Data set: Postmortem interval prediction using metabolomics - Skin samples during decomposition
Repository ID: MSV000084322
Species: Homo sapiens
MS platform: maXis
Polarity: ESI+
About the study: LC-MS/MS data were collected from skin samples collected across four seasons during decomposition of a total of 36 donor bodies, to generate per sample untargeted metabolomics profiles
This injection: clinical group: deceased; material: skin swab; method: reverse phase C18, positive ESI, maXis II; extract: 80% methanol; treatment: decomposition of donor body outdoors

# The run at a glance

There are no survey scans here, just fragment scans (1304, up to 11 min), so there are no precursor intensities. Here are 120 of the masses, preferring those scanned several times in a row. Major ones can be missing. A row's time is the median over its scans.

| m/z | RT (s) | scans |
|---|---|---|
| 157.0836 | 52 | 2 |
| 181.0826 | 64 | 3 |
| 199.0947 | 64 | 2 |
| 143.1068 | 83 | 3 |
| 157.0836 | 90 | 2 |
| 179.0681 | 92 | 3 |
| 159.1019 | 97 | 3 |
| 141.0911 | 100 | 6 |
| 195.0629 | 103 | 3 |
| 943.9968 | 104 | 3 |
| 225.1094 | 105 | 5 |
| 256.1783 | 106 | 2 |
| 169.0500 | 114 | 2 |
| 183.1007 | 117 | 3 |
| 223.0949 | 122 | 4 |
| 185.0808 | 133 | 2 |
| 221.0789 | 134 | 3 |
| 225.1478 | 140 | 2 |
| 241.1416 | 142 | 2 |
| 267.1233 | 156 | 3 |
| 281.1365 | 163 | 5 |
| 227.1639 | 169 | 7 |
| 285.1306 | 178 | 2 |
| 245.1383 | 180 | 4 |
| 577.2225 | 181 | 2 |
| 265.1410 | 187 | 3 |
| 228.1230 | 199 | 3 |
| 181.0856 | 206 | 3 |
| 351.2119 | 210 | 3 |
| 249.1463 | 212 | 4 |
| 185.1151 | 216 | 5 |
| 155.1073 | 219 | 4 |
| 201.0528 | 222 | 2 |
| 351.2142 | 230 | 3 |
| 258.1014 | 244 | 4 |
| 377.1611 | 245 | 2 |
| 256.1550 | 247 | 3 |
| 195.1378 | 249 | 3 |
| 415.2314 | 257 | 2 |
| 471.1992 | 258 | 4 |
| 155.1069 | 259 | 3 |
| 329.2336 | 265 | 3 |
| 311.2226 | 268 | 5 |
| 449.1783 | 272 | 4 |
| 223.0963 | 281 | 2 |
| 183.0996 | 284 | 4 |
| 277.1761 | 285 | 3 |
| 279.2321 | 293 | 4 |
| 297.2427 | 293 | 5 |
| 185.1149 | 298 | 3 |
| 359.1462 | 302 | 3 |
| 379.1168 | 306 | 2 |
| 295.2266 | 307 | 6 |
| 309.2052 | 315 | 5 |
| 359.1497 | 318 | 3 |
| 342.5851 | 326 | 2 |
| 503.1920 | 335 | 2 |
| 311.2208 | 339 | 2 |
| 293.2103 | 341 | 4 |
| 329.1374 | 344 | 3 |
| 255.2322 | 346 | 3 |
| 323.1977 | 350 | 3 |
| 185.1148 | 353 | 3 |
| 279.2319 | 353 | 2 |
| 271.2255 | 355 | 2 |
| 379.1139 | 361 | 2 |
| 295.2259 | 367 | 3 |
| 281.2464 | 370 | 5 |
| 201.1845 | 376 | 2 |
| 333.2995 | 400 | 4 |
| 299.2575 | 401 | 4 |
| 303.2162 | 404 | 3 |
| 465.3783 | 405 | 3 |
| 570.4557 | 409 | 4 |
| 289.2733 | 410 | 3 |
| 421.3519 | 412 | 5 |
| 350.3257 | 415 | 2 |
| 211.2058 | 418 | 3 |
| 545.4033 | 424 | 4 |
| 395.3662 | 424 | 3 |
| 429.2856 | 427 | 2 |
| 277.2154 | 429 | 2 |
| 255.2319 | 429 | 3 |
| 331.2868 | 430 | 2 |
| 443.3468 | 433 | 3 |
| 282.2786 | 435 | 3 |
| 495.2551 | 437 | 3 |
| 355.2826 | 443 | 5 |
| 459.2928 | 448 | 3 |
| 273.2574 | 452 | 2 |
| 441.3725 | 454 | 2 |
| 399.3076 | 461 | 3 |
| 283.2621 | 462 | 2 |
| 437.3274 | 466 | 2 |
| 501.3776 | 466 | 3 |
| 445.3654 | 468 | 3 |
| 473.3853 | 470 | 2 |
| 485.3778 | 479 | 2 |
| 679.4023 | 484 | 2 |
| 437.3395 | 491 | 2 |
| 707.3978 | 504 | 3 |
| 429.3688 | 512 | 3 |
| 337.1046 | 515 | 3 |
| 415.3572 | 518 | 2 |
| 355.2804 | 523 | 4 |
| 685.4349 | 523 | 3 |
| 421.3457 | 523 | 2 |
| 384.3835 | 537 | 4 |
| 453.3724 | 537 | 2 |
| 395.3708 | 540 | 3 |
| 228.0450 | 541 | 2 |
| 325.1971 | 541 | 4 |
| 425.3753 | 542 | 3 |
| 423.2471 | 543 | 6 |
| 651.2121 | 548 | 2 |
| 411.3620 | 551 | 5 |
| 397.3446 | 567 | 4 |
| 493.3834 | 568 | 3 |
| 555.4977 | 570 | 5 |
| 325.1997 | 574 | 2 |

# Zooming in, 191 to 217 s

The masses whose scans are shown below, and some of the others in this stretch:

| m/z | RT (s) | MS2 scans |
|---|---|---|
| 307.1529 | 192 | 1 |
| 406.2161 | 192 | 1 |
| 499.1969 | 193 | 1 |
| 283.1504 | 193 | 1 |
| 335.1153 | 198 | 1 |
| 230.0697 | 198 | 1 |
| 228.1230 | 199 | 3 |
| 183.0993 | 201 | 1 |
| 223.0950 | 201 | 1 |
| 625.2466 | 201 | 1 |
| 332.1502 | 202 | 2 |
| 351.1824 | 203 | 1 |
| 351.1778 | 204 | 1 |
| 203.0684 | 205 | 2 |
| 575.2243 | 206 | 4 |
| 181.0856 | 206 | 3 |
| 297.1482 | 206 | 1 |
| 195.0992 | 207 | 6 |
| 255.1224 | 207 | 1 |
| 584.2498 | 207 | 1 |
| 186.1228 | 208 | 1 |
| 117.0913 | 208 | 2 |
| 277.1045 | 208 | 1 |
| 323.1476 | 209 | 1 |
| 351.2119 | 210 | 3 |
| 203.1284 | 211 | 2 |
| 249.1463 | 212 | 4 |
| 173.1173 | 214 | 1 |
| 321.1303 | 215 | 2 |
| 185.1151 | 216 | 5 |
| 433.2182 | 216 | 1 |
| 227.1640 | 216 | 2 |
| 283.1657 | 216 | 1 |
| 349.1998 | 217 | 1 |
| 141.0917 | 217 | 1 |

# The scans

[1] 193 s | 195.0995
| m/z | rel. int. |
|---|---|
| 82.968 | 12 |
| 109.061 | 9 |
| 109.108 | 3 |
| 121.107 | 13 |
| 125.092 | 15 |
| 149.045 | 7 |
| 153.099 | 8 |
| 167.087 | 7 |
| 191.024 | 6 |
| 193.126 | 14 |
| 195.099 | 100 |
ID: Best ion formula, uncertain: C11H15O3+. A better scan would help confirm this.

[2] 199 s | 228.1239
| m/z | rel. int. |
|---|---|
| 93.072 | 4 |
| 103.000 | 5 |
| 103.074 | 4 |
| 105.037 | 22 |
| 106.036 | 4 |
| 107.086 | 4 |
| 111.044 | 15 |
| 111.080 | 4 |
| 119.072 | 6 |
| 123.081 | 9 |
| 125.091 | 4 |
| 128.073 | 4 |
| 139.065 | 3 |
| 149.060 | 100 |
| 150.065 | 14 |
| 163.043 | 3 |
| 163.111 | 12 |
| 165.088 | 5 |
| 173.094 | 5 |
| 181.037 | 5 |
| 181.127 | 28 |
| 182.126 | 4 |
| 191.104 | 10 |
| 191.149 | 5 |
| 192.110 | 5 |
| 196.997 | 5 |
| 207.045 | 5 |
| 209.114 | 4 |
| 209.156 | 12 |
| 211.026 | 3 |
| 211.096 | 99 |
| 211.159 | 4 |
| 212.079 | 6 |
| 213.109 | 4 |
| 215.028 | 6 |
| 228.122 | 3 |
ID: [M+NH4]+ of C11H14O4, probably 2-(2-Hydroxyethoxy)ethyl benzoate, O=C(OCCOCCO)c1ccccc1. Class: Benzene and substituted derivatives.
Peaks: 111.044 = C6H7O2+ | 111.080 = C7H11O+ | 119.072 = C5H11O3+ | 123.081 = C8H11O+ | 149.060 = C9H9O2+ (*CCOC(=O)c1ccccc1) | 211.096 = C11H15O4+ (loss of NH3) | 228.122 = precursor
Structure candidates for C11H14O4 [M+NH4]+, most likely first: 71% 2-(2-Hydroxyethoxy)ethyl benzoate, O=C(OCCOCCO)c1ccccc1 | 29% something else

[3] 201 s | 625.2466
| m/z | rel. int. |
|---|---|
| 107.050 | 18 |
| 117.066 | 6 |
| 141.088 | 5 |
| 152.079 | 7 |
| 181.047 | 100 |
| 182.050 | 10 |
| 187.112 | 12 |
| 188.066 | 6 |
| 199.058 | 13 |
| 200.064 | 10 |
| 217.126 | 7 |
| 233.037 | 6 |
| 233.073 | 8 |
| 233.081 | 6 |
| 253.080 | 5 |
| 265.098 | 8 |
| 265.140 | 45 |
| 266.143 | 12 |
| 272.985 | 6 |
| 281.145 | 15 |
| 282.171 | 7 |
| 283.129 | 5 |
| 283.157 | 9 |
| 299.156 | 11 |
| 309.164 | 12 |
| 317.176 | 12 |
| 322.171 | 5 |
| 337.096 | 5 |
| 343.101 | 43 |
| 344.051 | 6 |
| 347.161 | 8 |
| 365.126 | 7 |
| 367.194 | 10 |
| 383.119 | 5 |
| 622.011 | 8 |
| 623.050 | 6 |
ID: Best ion formula, uncertain: C30H41O14+. A better scan would help confirm this. Much of the strong signal is not assigned to this ion.

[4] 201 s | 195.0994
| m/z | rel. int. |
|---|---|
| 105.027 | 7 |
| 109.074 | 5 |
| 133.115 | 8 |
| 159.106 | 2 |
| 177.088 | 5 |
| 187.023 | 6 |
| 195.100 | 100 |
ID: Best ion formula, uncertain: C9H16NaO3+. Another ion of the same compound would help confirm this.

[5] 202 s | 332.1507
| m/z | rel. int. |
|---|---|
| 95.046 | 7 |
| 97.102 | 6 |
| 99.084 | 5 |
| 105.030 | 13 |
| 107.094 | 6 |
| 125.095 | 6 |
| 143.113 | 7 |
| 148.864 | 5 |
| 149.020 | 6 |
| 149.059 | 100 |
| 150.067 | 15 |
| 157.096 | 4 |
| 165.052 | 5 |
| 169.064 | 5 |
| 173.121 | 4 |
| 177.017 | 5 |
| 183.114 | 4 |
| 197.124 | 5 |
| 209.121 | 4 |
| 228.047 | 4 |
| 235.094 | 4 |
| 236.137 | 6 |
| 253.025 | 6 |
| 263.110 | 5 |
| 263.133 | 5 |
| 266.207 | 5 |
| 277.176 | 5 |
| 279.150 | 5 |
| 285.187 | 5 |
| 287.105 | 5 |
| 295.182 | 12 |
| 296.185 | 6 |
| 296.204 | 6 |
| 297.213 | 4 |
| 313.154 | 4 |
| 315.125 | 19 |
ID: Ion formula C18H22NO5+; adduct and structure open. A better scan would help confirm this.
Peaks: 97.102 = C7H13+ | 125.095 = C8H13O+ | 149.059 = C9H9O2+ | 169.064 = C12H9O+ | 177.017 = C9H5O4+ | 235.094 = C13H15O4+ (loss of C5H7NO) | 315.125 = C18H19O5+ (loss of NH3)

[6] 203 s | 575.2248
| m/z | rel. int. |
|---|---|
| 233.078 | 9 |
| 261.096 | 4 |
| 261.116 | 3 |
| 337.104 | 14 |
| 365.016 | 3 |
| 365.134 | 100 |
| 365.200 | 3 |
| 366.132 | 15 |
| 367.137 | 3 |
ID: Likely formula C31H36O9 ([M+Na]+, ion C31H36NaO9+). A better scan would help confirm this.
Peaks: 233.078 = C11H14NaO4+ | 365.134 = C20H22NaO5+

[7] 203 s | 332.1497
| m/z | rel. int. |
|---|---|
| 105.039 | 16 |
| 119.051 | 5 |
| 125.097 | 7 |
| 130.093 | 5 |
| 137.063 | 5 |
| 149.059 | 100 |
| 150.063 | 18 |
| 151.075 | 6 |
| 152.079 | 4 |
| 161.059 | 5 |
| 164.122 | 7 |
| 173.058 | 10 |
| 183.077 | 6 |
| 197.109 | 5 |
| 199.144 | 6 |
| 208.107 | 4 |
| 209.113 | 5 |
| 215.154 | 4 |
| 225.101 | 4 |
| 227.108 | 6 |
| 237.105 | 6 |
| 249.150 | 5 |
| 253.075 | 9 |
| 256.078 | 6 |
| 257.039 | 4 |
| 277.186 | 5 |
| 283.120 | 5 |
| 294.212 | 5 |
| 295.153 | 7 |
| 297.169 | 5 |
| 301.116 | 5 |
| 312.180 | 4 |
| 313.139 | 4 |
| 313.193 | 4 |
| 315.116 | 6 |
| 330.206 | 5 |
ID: Best ion formula, uncertain: C18H22NO5+.
Peaks: 119.051 = C8H7O+ | 125.097 = C8H13O+ | 149.059 = C9H9O2+ | 151.075 = C9H11O2+ | 161.059 = C10H9O2+ | 173.058 = C11H9O2+ | 227.108 = C15H15O2+ | 249.150 = C15H21O3+ (loss of C3HNO2)

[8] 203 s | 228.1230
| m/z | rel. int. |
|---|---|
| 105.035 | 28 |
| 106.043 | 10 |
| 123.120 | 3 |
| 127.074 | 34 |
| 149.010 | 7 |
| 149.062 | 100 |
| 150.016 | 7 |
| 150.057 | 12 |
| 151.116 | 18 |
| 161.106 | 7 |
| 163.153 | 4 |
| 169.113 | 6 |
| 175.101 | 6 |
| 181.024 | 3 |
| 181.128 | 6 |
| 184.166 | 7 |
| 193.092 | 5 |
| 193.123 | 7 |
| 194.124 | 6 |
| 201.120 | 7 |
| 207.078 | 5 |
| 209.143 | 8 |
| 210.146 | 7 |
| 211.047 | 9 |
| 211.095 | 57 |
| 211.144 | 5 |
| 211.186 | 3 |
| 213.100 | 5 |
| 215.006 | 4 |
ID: Best ion formula, uncertain: C11H18NO4+.
Peaks: 105.035 = C7H5O+ | 127.074 = C7H11O2+ | 150.057 = C8H8NO2+ | 211.095 = C11H15O4+ (loss of NH3)

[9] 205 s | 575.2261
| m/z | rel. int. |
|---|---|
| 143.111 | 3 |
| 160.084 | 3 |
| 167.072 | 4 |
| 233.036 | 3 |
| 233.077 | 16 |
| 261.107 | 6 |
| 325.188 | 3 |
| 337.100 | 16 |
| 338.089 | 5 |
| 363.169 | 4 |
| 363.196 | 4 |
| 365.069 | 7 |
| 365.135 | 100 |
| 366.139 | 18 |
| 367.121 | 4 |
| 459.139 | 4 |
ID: Likely formula C31H36O9 ([M+Na]+, ion C31H36NaO9+). A better scan would help confirm this.
Peaks: 233.077 = C11H14NaO4+ | 365.069 = C20H13O7+

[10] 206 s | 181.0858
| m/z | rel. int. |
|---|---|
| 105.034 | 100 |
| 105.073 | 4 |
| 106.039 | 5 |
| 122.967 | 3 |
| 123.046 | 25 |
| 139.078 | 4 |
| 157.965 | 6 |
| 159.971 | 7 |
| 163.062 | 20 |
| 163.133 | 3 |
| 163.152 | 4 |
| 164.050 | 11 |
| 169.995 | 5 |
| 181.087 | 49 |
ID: Likely formula C10H12O3 ([M+H]+, ion C10H13O3+).
Peaks: 105.034 = C7H5O+ (loss of C3H8O2) | 181.087 = precursor
Structure candidates for C10H12O3 [M+H]+, most likely first: 35% 2-hydroxypropyl benzoate, CC(O)COC(=O)c1ccccc1 | 8% Nigrosirpexin F, CC(=O)CCCC1=CC(=O)C(O)=C1 | 57% something else

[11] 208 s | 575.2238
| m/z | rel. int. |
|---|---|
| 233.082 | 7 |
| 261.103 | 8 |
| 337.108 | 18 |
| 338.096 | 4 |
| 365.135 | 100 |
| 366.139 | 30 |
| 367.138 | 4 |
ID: Likely formula C31H36O9 ([M+Na]+, ion C31H36NaO9+). A better scan would help confirm this.
Peaks: 233.082 = C13H13O4+

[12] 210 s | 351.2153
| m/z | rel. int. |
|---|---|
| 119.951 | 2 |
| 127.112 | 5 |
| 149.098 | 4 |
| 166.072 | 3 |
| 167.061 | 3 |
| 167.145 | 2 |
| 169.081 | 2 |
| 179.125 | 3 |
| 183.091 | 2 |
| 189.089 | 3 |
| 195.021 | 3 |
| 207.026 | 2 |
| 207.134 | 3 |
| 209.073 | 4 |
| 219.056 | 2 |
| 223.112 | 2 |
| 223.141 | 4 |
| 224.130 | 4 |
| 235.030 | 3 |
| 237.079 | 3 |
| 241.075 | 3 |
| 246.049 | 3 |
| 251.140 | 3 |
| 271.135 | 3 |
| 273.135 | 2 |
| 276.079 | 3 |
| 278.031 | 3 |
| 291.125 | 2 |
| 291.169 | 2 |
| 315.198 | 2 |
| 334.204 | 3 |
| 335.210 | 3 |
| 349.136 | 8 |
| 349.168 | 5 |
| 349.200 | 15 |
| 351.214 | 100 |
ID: Best ion formula, uncertain: C18H32NaO5+. Another ion of the same compound would help confirm this.

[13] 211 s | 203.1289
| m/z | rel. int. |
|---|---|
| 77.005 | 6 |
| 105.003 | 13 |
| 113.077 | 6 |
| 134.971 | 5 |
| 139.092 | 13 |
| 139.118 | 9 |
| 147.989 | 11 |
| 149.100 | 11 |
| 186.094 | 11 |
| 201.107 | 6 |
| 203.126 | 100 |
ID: Ion formula C10H19O4+; adduct and structure open. A better scan would help confirm this.

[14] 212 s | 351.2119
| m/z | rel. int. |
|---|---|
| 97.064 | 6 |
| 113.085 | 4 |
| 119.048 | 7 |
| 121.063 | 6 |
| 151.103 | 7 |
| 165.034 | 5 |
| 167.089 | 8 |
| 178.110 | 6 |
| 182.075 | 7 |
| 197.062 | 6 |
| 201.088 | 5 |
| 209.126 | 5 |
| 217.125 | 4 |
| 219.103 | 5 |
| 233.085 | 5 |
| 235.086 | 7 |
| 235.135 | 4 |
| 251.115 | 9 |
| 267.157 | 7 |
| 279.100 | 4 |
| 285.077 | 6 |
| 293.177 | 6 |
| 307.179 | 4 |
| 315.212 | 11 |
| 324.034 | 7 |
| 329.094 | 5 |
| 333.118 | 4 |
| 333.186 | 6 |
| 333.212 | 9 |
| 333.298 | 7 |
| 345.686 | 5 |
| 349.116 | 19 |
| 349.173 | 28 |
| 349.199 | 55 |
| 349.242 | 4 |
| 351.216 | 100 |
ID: Best ion formula, uncertain: C18H32NaO5+. Another ion of the same compound would help confirm this.

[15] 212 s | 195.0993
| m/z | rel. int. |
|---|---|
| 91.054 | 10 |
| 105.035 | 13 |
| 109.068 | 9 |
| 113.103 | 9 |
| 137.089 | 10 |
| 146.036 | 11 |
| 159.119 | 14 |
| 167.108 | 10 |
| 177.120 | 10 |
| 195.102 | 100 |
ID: Best ion formula, uncertain: C11H15O3+. A better scan would help confirm this.

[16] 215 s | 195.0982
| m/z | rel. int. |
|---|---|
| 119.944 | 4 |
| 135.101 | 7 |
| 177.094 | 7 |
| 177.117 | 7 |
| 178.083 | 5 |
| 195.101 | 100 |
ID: Best ion formula, uncertain: C9H16NaO3+. Another ion of the same compound would help confirm this.

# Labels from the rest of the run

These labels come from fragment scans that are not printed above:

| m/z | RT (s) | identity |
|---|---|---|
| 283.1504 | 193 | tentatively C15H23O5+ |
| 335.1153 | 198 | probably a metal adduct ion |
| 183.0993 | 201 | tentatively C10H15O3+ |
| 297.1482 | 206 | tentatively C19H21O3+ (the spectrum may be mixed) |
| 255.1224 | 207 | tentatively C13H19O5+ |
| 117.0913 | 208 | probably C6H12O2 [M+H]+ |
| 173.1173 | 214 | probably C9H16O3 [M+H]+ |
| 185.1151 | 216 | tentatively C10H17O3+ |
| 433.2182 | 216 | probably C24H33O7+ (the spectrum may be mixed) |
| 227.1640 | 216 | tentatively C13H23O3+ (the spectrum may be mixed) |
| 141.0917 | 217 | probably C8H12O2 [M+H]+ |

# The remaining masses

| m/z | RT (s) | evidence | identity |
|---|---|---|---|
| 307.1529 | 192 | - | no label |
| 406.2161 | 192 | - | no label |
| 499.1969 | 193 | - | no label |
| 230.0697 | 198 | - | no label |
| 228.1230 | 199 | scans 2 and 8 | likely 2-(2-Hydroxyethoxy)ethyl benzoate, C11H14O4 [M+NH4]+, usually a lab contaminant |
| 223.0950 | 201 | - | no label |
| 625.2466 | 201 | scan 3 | tentatively C30H41O14+ (the spectrum may be mixed) |
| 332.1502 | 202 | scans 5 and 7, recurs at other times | probably C18H22NO5+ (perhaps background, or a peak's tail) |
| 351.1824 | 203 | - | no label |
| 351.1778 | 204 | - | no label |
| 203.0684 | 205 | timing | probably [M+Na]+ of the molecule that gives 181.0856 (C10H12O3) |
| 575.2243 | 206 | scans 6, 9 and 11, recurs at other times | probably C31H36O9 [M+Na]+ (perhaps background, or a peak's tail) |
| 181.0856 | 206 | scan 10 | probably C10H12O3 [M+H]+ |
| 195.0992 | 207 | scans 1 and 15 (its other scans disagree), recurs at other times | tentatively C11H15O3+ (perhaps background, or a peak's tail) |
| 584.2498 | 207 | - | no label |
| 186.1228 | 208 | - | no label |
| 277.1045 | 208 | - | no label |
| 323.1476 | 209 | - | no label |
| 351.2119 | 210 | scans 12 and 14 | tentatively C18H32NaO5+ |
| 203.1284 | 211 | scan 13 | probably C10H19O4+ |
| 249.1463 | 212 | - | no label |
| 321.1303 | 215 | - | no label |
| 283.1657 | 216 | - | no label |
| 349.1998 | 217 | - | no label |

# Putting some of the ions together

- At 206 s, 2 masses probably come from one molecule, C10H12O3: 181.0856 [M+H]+ and 203.0684 [M+Na]+.